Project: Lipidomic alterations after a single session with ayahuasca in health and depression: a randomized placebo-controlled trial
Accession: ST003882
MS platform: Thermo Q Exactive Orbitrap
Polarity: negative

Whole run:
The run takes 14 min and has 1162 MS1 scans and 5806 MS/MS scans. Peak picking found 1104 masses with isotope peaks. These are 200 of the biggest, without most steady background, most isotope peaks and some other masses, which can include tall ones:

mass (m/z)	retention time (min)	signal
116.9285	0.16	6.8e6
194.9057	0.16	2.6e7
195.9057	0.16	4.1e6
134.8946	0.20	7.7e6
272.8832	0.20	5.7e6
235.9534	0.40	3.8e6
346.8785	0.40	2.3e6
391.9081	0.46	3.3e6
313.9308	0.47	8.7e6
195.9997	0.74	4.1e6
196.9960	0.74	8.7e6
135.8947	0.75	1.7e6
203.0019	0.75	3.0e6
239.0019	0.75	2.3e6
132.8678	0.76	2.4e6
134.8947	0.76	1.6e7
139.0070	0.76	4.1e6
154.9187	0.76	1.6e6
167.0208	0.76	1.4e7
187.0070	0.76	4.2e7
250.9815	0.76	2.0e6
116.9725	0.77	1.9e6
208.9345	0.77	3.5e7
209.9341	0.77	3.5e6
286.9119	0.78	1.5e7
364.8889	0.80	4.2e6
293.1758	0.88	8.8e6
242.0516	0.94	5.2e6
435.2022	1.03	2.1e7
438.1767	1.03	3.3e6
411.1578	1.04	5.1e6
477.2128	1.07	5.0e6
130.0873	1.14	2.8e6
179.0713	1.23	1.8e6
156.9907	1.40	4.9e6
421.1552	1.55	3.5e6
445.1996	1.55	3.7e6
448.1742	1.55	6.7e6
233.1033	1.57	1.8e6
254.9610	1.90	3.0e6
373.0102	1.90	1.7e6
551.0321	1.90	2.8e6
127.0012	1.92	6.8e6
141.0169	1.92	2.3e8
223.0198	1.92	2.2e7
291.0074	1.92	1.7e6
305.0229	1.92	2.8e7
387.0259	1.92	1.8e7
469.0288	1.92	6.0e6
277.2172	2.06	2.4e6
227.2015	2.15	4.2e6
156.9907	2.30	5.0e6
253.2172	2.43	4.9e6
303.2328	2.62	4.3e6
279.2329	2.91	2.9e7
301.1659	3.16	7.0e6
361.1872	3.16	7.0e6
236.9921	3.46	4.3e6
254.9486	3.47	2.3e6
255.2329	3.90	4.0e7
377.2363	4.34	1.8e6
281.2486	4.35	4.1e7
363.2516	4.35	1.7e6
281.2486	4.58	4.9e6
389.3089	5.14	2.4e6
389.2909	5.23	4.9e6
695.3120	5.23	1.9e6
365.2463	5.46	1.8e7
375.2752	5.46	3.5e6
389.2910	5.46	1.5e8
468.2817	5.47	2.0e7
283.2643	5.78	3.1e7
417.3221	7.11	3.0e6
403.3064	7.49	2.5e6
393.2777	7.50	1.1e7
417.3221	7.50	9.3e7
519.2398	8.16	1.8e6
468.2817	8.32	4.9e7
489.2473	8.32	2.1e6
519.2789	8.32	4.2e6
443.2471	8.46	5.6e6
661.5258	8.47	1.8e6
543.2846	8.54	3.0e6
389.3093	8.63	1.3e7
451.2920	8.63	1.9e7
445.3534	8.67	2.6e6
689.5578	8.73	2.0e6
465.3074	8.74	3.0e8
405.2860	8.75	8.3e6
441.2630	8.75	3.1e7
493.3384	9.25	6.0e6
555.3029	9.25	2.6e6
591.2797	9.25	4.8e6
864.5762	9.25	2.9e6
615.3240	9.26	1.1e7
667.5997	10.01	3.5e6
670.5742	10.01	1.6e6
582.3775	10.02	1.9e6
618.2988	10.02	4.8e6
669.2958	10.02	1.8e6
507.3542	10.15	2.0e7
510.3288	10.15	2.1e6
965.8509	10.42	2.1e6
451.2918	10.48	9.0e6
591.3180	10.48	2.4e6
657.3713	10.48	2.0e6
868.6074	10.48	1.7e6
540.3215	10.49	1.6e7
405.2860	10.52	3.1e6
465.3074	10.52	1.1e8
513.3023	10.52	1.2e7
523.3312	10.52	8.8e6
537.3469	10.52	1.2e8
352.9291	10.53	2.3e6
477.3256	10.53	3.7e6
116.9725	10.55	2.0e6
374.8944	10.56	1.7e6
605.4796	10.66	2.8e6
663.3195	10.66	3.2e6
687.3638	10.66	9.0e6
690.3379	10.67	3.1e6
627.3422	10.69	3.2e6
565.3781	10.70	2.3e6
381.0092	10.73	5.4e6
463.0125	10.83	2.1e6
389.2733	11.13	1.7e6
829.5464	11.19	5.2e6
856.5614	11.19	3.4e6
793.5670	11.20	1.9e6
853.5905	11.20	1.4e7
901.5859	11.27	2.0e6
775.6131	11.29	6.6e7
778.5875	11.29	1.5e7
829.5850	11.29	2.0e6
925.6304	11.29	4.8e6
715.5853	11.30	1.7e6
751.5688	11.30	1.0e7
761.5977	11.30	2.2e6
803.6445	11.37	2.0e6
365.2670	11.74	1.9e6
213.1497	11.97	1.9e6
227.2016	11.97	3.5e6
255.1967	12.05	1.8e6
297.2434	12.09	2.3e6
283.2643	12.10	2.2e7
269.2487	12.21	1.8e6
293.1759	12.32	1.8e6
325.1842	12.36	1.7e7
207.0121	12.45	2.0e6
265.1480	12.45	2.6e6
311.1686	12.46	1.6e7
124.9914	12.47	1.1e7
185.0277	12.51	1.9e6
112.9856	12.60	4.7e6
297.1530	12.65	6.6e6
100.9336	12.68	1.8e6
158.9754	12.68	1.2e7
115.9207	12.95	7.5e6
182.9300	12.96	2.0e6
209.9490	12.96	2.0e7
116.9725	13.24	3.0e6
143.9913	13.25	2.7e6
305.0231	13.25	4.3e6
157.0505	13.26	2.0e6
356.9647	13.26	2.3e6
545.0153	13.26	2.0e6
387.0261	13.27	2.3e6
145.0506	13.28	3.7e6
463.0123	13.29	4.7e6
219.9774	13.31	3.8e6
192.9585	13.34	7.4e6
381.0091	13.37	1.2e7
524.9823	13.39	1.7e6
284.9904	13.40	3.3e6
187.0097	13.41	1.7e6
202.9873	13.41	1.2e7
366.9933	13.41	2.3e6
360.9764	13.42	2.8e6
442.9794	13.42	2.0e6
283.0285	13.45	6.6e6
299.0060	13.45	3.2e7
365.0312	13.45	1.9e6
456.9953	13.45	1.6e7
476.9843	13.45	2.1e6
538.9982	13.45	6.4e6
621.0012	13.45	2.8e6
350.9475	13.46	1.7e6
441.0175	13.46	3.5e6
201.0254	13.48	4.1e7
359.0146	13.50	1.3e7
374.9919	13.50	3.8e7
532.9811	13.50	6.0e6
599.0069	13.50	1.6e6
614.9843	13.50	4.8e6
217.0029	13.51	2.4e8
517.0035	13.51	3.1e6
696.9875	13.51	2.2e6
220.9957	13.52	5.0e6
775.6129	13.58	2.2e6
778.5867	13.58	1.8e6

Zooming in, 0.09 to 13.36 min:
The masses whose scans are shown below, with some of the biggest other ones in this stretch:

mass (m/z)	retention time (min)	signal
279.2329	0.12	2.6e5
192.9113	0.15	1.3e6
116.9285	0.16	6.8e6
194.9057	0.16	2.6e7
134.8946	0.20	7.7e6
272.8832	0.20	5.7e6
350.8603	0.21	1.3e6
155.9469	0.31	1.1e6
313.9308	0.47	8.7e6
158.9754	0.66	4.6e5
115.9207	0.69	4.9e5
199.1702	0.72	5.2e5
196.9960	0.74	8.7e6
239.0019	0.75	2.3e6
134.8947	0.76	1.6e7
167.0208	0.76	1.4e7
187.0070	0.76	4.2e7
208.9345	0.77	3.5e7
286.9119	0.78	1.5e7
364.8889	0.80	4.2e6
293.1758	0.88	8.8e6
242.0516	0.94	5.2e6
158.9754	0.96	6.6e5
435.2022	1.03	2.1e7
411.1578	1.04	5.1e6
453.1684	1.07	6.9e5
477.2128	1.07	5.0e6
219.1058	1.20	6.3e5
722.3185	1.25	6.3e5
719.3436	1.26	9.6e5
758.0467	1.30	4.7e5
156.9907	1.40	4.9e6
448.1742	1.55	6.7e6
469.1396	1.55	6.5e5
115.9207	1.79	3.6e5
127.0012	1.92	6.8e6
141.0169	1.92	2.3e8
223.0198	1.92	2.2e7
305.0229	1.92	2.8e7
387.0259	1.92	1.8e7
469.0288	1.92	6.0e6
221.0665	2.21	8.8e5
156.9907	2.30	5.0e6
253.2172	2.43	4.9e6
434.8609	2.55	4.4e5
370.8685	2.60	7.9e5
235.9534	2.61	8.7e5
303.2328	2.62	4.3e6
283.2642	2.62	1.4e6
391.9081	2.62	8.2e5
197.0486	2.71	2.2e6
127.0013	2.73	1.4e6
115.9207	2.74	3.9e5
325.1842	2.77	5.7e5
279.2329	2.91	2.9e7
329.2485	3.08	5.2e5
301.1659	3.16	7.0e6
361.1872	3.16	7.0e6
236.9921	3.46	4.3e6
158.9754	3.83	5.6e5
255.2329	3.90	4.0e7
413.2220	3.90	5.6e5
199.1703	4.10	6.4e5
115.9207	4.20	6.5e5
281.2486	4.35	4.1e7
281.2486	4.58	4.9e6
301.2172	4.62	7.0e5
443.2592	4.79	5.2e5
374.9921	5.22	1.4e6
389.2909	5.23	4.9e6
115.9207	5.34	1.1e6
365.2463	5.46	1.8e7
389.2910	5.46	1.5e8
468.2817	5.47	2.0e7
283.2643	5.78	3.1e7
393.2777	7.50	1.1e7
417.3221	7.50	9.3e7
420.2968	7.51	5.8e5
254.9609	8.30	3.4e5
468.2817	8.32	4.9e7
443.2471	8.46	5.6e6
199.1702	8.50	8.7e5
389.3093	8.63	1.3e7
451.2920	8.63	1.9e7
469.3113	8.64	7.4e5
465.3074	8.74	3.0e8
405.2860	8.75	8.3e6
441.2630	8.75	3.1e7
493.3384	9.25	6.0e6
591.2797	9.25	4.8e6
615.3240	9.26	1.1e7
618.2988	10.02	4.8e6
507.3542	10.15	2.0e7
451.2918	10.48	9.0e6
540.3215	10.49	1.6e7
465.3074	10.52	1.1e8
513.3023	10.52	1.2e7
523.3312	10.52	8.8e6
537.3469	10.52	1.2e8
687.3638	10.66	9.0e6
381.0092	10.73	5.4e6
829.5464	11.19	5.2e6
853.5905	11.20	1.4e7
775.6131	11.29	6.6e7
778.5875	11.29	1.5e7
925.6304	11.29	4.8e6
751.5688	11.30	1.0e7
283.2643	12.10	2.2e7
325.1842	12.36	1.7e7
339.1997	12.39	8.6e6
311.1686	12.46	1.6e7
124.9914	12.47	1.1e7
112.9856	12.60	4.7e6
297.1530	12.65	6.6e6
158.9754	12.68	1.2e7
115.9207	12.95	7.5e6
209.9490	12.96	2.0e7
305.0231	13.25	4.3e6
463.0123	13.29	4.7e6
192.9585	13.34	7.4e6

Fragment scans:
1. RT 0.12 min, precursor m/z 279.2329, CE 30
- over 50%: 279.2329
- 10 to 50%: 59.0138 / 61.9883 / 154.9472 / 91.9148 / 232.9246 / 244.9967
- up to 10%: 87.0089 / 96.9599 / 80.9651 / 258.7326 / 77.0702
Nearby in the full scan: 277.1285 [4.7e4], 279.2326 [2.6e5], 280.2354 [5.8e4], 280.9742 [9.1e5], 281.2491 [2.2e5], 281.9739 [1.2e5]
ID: Best ion formula, uncertain: C18H31O2-.

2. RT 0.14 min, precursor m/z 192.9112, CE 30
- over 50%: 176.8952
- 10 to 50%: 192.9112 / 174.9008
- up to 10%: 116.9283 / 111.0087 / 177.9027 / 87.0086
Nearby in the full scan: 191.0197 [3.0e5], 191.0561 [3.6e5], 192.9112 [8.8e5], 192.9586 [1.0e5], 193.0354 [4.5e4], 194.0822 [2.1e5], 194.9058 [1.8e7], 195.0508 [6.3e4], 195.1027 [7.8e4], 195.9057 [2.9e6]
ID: Likely inorganic or metal-containing ion.

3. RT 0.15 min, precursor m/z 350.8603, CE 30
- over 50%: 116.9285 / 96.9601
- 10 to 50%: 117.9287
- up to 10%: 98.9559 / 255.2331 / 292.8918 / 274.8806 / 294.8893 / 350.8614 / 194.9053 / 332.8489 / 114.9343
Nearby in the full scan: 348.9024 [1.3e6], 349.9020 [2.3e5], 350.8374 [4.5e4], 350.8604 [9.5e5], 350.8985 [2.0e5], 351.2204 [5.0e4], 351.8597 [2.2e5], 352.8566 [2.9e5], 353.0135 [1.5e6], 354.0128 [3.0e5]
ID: Likely inorganic or metal-containing ion.

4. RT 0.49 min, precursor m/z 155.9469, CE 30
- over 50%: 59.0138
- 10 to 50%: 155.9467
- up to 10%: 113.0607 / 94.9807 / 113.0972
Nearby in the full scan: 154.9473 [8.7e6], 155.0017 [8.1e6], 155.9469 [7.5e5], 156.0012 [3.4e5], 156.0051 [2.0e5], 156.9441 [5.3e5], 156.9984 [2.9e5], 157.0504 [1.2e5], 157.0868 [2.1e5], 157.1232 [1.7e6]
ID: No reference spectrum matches. Formula: undetermined.

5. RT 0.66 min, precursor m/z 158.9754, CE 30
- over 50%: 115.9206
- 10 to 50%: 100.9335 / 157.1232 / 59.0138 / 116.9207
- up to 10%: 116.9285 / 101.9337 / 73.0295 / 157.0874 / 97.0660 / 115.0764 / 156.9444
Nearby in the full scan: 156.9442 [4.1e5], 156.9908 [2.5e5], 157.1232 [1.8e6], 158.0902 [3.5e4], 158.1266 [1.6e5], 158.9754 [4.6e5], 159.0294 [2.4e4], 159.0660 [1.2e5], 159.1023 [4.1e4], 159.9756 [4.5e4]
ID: Likely inorganic or metal-containing ion.

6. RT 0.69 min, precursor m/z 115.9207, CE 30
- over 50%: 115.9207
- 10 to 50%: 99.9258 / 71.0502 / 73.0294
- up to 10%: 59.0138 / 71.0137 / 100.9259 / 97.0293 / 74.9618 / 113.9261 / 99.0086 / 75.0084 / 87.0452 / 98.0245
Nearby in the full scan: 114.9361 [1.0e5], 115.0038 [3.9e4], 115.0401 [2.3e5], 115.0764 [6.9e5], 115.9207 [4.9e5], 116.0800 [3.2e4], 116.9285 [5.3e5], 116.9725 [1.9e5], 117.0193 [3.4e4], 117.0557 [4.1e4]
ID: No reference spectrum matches. Formula: undetermined.

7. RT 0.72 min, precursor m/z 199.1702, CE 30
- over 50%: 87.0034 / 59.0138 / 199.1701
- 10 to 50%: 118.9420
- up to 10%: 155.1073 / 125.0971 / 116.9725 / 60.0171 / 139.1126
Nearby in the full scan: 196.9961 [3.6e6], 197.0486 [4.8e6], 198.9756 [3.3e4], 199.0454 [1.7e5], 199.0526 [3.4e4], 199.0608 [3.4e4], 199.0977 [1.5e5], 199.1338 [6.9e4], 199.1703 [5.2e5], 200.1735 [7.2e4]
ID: Ion C12H23O2-, likely [M-H]- of C12H24O2; structure open.

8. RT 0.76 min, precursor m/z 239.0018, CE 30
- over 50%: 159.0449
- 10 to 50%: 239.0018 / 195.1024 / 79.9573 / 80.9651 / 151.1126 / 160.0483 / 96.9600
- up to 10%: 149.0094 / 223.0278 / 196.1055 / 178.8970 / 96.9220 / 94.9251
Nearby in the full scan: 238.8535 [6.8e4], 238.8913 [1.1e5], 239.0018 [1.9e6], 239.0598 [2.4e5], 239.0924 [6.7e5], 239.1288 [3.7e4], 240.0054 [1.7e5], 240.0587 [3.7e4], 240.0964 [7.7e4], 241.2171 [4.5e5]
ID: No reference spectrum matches. Formula: undetermined. Losses from the precursor: SO3 to 159.0449.

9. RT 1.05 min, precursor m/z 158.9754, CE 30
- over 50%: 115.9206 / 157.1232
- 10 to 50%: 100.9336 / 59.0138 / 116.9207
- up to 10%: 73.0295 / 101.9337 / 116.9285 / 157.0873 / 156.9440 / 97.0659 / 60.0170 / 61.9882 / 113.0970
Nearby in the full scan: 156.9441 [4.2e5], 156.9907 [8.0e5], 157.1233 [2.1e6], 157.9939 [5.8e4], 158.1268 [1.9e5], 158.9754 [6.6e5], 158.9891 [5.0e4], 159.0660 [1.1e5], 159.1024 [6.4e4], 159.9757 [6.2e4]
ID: Likely inorganic or metal-containing ion.

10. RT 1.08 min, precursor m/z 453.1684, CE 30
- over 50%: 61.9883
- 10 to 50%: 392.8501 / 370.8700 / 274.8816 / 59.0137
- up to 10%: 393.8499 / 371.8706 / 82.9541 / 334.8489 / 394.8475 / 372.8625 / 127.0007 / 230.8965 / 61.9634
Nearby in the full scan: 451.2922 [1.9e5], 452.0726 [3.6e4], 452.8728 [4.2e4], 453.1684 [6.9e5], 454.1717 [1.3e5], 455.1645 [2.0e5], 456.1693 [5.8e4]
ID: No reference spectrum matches. Formula: undetermined. Small ions: 59.0137 C2H3O2-.

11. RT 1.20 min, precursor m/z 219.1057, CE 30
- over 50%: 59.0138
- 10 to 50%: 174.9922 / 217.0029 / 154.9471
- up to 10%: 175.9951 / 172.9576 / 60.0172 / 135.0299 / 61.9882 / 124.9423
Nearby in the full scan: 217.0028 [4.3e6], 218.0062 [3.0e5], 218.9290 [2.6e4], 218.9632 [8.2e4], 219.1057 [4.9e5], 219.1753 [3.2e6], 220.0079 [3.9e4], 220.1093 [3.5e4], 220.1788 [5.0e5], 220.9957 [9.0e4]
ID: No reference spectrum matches. Candidate ion formulas, none certain: C10H19O3S-, score 0.13. Small ions: 59.0138 C2H3O2-. The spectrum may be mixed.

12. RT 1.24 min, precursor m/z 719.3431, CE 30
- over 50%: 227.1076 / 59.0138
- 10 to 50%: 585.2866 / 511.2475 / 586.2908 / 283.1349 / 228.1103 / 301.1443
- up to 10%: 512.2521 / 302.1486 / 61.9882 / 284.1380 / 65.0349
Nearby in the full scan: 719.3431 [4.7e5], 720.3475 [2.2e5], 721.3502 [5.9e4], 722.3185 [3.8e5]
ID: Tentatively CC(C)(c1ccc(OCC(O)CO)cc1)c1ccc(OCC(O)COc2ccc(C(C)(C)c3ccc(OCC(O)CO)cc3)cc2)cc1 (C39H48O9, [M+CH3COO]-).
Assigned peaks:
  585.2866 C36H41O7- loss of C5H10O4
  511.2475 C33H35O5-
  301.1443 C18H21O4-
  227.1076 C15H15O2-
  59.0138 C2H3O2-
Structure candidates for C39H48O9 [M+CH3COO]-, most likely first:
  0.56 CC(C)(c1ccc(OCC(O)CO)cc1)c1ccc(OCC(O)COc2ccc(C(C)(C)c3ccc(OCC(O)CO)cc3)cc2)cc1
  0.44 none of these

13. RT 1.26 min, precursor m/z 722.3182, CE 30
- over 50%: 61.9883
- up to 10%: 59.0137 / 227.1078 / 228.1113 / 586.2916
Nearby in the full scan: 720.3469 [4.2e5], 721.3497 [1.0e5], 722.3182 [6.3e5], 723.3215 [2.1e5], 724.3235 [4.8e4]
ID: Comes out with scan 12, and the two masses fit one molecule, C39H48O9, as [M+CH3COO]- there and [M+NO3]- here. Without that clue: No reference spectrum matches. Candidate ion formulas, none certain: C39H48NO12-, score 0.77. Under C39H48NO12-: fragments: 227.1078 C15H15O2-, 59.0137 C2H3O2-.

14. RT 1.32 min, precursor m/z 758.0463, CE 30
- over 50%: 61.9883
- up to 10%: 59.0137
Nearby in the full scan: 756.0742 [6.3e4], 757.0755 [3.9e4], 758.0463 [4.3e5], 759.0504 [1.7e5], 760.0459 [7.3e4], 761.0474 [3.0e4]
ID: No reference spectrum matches. Candidate ion formulas, none certain: C24H25NO25P-, score 0.29. Small ions: 59.0137 C2H3O2-.

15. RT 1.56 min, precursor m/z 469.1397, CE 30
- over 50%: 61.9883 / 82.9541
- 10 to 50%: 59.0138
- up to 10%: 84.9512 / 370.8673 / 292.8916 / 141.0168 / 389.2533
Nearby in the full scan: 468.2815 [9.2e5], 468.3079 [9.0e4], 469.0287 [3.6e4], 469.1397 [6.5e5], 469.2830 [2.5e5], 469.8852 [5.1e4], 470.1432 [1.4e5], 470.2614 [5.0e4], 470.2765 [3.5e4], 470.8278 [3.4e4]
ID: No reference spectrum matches. Formula: undetermined. Small ions: 59.0138 C2H3O2-.

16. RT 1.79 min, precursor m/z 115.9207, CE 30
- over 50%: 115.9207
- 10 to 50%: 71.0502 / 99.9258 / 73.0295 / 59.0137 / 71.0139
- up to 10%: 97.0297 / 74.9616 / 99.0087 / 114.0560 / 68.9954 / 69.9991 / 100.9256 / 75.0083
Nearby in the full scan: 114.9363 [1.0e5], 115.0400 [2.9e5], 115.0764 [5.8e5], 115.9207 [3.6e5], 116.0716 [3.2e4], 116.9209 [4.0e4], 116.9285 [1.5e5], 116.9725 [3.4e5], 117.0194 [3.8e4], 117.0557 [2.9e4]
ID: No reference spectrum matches. Formula: undetermined.

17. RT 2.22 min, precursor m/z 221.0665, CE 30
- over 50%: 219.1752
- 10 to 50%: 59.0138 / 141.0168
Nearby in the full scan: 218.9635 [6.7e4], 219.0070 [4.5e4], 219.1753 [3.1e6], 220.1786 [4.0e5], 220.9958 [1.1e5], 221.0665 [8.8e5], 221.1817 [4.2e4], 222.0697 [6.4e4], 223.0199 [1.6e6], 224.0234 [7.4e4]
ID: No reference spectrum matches. Formula: undetermined. Losses from the precursor: C6H10O5 to 59.0138. Small ions: 59.0138 C2H3O2-.

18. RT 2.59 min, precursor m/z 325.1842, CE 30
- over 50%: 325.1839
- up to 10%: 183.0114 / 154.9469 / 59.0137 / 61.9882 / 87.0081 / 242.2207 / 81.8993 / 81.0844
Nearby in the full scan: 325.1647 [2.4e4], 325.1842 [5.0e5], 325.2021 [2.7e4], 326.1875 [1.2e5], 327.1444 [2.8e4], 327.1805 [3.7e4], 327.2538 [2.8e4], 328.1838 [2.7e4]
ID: Best ion formula, uncertain: C18H29O3S-. Class: Benzene and substituted derivatives.
Assigned peaks:
  325.1839 C18H29O3S- (precursor)
  183.0114 C8H7O3S- loss of C10H22
  87.0081 C3H3O3-
  59.0137 C2H3O2-

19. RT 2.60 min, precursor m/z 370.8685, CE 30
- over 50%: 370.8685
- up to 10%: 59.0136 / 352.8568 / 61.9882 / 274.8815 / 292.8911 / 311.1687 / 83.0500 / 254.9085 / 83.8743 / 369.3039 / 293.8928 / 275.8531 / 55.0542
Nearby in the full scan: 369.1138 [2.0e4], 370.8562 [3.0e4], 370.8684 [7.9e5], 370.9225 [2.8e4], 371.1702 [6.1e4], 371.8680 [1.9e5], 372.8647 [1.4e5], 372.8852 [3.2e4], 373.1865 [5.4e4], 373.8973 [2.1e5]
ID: Likely salt cluster ion: C2H4N2O10Cl2Na2K-.

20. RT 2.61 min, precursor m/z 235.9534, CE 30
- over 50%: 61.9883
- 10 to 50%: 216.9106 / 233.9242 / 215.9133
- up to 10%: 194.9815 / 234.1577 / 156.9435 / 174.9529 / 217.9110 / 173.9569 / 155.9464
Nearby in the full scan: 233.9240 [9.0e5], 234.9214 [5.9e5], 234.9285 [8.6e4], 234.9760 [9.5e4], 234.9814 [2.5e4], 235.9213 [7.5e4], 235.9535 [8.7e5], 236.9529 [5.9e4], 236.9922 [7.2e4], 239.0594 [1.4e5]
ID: Likely inorganic or metal-containing ion.

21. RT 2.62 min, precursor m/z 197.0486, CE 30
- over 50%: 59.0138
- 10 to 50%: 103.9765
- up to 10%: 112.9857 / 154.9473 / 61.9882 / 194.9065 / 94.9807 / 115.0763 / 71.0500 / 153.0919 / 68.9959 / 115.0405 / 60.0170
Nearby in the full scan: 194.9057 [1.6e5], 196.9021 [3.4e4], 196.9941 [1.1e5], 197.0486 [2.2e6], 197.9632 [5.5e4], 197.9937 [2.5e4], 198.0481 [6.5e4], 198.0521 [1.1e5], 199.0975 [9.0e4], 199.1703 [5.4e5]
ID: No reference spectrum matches. Candidate ion formulas, none certain: C6H13O5S-, score 0.57. The first would be C6H14O5S as [M-H]-. Small ions: 59.0138 C2H3O2-.

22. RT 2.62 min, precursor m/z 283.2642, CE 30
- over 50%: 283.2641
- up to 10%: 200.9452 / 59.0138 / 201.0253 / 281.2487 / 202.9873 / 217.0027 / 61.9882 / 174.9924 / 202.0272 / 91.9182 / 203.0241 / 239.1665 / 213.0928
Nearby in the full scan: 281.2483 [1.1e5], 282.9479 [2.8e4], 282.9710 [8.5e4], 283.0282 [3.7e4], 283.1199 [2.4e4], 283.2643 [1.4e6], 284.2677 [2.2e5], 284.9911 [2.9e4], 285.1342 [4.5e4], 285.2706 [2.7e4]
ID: Ion formula C18H35O2-; adduct and structure open.

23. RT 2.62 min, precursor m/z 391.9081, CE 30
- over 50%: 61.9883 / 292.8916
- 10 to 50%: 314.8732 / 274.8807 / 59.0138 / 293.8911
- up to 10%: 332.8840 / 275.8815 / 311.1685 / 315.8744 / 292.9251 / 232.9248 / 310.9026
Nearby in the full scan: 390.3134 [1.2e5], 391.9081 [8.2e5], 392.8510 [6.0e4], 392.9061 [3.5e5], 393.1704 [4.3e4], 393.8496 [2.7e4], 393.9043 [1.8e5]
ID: Likely inorganic or metal-containing ion.

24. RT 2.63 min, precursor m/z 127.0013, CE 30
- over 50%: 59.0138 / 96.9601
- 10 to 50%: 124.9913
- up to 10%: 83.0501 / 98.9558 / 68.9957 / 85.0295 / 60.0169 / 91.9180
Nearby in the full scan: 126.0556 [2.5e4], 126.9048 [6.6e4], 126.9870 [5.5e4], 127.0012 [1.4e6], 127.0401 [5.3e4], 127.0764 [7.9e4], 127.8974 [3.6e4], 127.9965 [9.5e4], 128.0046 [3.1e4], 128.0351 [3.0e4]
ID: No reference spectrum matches. Formula: undetermined. Small ions: 59.0138 C2H3O2-.

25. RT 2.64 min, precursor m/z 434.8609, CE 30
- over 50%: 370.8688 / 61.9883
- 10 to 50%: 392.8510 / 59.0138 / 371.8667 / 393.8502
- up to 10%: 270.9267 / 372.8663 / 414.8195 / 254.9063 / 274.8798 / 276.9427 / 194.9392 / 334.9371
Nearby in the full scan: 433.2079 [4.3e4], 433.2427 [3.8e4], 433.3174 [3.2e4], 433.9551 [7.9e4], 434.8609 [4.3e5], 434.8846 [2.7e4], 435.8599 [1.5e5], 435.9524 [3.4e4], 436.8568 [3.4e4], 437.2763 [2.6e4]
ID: Likely inorganic or metal-containing ion.

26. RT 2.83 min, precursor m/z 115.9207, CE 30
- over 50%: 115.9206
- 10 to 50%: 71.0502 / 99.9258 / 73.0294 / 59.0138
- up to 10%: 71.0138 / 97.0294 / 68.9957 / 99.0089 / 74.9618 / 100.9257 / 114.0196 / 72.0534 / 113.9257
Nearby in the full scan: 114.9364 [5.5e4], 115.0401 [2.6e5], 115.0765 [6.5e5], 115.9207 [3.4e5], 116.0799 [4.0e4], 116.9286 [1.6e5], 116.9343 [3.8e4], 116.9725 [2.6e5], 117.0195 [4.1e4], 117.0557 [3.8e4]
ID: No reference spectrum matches. Formula: undetermined.

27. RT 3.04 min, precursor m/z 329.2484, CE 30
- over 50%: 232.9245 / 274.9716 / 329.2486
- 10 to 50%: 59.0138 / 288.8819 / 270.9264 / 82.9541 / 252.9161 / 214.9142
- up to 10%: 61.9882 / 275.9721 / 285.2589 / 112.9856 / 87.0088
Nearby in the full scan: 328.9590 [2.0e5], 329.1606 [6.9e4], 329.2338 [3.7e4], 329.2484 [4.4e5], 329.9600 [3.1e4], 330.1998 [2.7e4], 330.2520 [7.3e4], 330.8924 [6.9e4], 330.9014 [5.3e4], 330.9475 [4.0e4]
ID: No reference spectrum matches. Formula: undetermined. Small ions: 87.0088 C3H3O3-, 59.0138 C2H3O2-.

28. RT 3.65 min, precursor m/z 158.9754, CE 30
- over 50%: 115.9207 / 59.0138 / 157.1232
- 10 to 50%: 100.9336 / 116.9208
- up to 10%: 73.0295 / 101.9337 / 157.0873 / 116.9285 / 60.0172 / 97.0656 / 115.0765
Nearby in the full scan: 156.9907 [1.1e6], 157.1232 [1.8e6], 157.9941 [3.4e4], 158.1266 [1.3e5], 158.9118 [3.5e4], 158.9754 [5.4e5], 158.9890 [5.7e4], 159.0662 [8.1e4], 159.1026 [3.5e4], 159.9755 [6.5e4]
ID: Likely inorganic or metal-containing ion.

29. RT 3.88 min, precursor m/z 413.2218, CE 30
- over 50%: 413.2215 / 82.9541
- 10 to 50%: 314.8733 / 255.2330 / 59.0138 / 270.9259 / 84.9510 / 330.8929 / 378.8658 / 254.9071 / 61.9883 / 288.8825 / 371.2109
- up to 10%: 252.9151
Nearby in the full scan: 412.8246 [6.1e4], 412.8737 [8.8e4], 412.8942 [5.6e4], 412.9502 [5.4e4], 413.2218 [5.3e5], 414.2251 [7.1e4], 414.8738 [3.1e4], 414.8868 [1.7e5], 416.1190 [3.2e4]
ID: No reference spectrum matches. Formula: undetermined. Losses from the precursor: C2H2O to 371.2109. Small ions: 59.0138 C2H3O2-.

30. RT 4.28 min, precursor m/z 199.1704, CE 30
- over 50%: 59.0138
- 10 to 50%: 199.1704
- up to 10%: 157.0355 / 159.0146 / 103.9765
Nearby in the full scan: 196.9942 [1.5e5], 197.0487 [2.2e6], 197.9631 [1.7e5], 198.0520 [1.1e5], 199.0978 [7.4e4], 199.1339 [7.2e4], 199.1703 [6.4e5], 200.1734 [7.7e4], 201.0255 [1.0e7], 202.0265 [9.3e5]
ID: Ion C12H23O2-, likely [M-H]- of C12H24O2; structure open.
Assigned peaks:
  199.1704 C12H23O2- (precursor)
  59.0138 C2H3O2- loss of C10H20

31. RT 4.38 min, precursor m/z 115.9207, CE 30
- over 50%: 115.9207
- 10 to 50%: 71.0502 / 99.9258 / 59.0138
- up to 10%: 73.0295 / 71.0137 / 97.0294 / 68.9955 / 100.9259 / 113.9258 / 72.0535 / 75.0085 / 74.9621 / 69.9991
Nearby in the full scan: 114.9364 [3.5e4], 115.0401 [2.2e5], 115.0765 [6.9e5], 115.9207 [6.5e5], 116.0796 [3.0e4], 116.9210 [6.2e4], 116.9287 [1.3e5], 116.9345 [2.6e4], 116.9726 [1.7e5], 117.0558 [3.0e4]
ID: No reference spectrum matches. Formula: undetermined.

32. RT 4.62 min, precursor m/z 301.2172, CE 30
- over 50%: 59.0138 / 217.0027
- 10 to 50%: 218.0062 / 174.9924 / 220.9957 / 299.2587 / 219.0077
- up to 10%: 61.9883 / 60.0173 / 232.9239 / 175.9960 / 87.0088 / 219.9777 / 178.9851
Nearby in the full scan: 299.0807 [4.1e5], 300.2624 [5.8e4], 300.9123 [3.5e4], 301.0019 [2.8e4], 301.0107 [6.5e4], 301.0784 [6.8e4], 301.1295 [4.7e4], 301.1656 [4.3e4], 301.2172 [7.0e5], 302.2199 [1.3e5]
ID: Best ion formula, uncertain: C20H29O2-. Much of the strong signal is not assigned to this ion.

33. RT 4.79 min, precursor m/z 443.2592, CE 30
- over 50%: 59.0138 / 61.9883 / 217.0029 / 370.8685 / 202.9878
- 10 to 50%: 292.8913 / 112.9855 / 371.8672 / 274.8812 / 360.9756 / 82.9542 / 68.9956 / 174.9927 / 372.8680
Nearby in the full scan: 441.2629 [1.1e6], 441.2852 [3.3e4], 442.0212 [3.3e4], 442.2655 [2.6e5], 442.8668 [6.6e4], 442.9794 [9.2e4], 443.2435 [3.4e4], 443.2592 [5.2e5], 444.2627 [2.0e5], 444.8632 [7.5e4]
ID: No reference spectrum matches. Formula: undetermined. Small ions: 59.0138 C2H3O2-.

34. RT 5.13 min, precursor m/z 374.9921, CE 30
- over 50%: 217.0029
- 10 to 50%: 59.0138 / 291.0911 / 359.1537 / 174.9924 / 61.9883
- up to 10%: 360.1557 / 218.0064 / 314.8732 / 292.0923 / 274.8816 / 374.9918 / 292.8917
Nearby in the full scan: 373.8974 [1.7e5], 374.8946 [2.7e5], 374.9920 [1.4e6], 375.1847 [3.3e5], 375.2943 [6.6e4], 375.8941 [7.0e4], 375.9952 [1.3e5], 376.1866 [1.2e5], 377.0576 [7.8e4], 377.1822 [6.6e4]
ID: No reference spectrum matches. Candidate ion formulas, none certain: C12H5F2N2O10-, score 0.11. Small ions: 59.0138 C2H3O2-.

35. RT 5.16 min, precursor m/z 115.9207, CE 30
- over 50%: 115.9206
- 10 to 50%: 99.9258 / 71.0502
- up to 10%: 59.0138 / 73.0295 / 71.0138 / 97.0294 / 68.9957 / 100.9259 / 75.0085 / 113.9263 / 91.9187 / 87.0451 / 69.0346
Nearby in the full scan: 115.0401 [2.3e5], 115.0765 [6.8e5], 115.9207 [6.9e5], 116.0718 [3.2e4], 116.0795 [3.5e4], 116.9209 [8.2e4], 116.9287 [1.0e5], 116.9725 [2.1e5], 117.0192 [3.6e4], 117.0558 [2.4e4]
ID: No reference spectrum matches. Formula: undetermined.

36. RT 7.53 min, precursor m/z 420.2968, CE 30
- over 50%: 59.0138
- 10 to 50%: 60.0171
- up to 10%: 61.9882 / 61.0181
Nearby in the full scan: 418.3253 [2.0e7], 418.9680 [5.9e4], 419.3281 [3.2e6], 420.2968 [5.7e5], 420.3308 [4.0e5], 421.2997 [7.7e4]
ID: Best ion formula, uncertain: C21H42NO7-.
Assigned peaks:
  59.0138 C2H3O2-

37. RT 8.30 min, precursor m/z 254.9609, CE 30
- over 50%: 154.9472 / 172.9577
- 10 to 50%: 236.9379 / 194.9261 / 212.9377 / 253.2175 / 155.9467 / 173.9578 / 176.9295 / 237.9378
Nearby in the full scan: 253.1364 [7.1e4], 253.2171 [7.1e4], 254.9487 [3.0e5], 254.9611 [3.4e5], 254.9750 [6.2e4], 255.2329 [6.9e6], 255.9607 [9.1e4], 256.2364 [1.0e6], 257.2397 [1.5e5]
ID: Likely inorganic or metal-containing ion. The spectrum may be mixed.

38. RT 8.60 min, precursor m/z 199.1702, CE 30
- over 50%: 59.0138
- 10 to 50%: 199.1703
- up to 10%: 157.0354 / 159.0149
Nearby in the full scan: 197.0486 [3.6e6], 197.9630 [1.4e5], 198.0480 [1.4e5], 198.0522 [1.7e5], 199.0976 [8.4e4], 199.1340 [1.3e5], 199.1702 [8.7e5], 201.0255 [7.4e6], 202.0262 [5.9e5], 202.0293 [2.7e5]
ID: Ion C12H23O2-, likely [M-H]- of C12H24O2; structure open.
Assigned peaks:
  199.1703 C12H23O2- (precursor)
  59.0138 C2H3O2- loss of C10H20

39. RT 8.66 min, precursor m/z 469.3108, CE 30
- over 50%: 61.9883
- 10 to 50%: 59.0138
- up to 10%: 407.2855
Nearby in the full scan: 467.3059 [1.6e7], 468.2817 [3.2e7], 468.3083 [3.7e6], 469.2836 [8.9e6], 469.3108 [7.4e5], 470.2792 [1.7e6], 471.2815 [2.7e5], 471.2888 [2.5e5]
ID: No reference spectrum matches. Candidate ion formulas, none certain: C25H45N2O4S-, score 0.42. Small ions: 59.0138 C2H3O2-. The spectrum may be mixed.

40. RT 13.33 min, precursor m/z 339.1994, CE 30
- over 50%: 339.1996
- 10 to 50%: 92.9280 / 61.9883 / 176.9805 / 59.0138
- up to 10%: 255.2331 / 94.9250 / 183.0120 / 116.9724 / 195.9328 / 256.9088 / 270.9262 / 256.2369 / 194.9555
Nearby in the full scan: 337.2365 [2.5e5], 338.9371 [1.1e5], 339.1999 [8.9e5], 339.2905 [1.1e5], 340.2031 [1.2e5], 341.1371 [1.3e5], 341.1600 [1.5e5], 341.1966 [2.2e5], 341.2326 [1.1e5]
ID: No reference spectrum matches. Formula: undetermined. Small ions: 59.0138 C2H3O2-.

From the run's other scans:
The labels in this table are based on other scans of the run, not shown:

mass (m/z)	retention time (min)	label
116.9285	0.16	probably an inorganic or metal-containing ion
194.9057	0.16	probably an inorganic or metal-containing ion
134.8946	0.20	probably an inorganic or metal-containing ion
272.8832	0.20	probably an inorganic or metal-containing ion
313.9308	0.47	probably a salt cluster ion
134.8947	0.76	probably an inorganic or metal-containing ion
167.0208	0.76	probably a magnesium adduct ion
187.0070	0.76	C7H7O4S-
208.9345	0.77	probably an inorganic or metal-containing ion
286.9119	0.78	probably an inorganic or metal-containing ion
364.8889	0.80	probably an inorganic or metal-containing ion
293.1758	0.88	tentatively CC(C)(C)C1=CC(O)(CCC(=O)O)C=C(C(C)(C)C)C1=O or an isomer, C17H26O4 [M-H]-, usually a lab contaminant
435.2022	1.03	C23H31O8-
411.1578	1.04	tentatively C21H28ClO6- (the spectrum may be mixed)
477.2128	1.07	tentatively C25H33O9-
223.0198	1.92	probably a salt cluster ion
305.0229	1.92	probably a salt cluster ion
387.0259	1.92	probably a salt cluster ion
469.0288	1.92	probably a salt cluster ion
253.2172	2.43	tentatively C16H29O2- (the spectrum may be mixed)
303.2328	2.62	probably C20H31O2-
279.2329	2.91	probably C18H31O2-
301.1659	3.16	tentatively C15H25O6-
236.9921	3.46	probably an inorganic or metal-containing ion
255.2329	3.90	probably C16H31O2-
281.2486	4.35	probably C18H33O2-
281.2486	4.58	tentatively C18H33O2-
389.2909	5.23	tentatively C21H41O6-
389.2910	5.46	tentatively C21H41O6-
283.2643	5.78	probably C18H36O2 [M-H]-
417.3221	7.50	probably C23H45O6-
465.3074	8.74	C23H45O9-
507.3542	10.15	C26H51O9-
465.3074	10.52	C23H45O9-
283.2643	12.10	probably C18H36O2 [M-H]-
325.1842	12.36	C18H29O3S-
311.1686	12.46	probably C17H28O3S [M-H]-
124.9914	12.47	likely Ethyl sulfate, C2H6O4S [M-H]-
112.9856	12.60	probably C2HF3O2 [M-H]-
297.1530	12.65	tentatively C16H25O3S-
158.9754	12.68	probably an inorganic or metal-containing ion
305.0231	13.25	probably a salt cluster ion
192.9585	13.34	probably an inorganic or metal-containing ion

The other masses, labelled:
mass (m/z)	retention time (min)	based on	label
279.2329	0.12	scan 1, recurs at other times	tentatively C18H31O2- (perhaps background, or a peak's tail)
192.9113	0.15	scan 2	probably an inorganic or metal-containing ion
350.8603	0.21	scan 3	probably an inorganic or metal-containing ion
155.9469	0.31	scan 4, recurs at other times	unknown (perhaps background, or a peak's tail)
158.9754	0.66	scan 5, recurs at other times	probably an inorganic or metal-containing ion (perhaps background, or a peak's tail)
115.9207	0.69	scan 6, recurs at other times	unknown (perhaps background, or a peak's tail)
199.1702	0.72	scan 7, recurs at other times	probably C12H24O2 [M-H]- (perhaps background, or a peak's tail)
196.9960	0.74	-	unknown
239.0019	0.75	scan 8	unknown
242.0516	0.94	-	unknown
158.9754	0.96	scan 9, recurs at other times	probably an inorganic or metal-containing ion (perhaps background, or a peak's tail)
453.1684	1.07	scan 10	unknown
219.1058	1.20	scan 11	unknown
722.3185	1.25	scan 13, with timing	probably [M+NO3]- of the molecule that gives 719.3436 (C39H48O9), usually a lab contaminant
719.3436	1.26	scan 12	tentatively CC(C)(c1ccc(OCC(O)CO)cc1)c1ccc(OCC(O)COc2ccc(C(C)(C)c3ccc(OCC(O)CO)cc3)cc2)cc1, C39H48O9 [M+CH3COO]-, usually a lab contaminant
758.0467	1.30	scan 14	unknown
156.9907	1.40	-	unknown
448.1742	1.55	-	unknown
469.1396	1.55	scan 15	unknown
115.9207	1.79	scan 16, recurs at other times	unknown (perhaps background, or a peak's tail)
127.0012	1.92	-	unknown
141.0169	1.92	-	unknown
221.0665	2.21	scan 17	unknown
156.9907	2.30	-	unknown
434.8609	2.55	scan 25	probably an inorganic or metal-containing ion
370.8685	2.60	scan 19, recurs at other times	probably a salt cluster ion (perhaps background, or a peak's tail)
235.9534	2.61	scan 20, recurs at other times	probably an inorganic or metal-containing ion (perhaps background, or a peak's tail)
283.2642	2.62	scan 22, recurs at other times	probably C18H35O2- (perhaps background, or a peak's tail)
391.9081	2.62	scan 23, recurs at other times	probably an inorganic or metal-containing ion (perhaps background, or a peak's tail)
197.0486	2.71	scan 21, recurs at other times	unknown (perhaps background, or a peak's tail)
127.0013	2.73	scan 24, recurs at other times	unknown (perhaps background, or a peak's tail)
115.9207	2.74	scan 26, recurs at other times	unknown (perhaps background, or a peak's tail)
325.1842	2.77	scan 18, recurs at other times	tentatively C18H29O3S- (perhaps background, or a peak's tail)
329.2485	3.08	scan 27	unknown
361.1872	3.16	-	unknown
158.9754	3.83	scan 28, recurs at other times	probably an inorganic or metal-containing ion (perhaps background, or a peak's tail)
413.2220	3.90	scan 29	unknown
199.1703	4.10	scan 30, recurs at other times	probably C12H24O2 [M-H]- (perhaps background, or a peak's tail)
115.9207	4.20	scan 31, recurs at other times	unknown (perhaps background, or a peak's tail)
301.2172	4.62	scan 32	tentatively C20H29O2- (the spectrum may be mixed)
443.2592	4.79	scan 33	unknown
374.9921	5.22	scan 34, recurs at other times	unknown (perhaps background, or a peak's tail)
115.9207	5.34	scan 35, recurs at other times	unknown (perhaps background, or a peak's tail)
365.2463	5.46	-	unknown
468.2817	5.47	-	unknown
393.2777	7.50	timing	probably [M+Cl]- of the molecule that gives 417.3221 (C21H42O4)
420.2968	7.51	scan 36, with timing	probably [M+NO3]- of the molecule that gives 417.3221 (C21H42O4)
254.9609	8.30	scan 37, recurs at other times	probably an inorganic or metal-containing ion (perhaps background, or a peak's tail)
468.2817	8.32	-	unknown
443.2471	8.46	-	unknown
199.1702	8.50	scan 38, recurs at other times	probably C12H24O2 [M-H]- (perhaps background, or a peak's tail)
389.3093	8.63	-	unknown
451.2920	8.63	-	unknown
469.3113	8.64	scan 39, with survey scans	probably an isotope peak of 465.3074
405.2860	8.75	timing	probably [M-H]- of the molecule that gives 465.3074 (C21H42O7)
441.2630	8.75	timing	probably [M+Cl]- of the molecule that gives 465.3074 (C21H42O7)
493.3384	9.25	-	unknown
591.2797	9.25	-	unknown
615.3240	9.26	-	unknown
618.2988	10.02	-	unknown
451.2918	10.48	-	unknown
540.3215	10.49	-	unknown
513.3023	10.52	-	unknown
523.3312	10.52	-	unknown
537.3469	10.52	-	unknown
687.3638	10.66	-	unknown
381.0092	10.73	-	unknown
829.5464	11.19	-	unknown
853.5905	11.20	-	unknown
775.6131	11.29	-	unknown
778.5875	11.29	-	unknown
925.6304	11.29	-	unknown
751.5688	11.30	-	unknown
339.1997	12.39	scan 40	unknown
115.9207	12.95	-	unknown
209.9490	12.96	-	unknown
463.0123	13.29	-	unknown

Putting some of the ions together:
- At 1.26 min, 2 masses probably come from one molecule, tentatively CC(C)(c1ccc(OCC(O)CO)cc1)c1ccc(OCC(O)COc2ccc(C(C)(C)c3ccc(OCC(O)CO)cc3)cc2)cc1 (C39H48O9), usually a lab contaminant: 719.3436 [M+CH3COO]- and 722.3185 [M+NO3]-.
- At 7.50 min, 3 masses probably come from one molecule, C21H42O4: 417.3221 [M+CH3COO]-, 393.2777 [M+Cl]- and 420.2968 [M+NO3]-.
- At 8.74 min, 3 masses probably come from one molecule, C21H42O7: 465.3074 [M+CH3COO]-, 405.2860 [M-H]- and 441.2630 [M+Cl]-.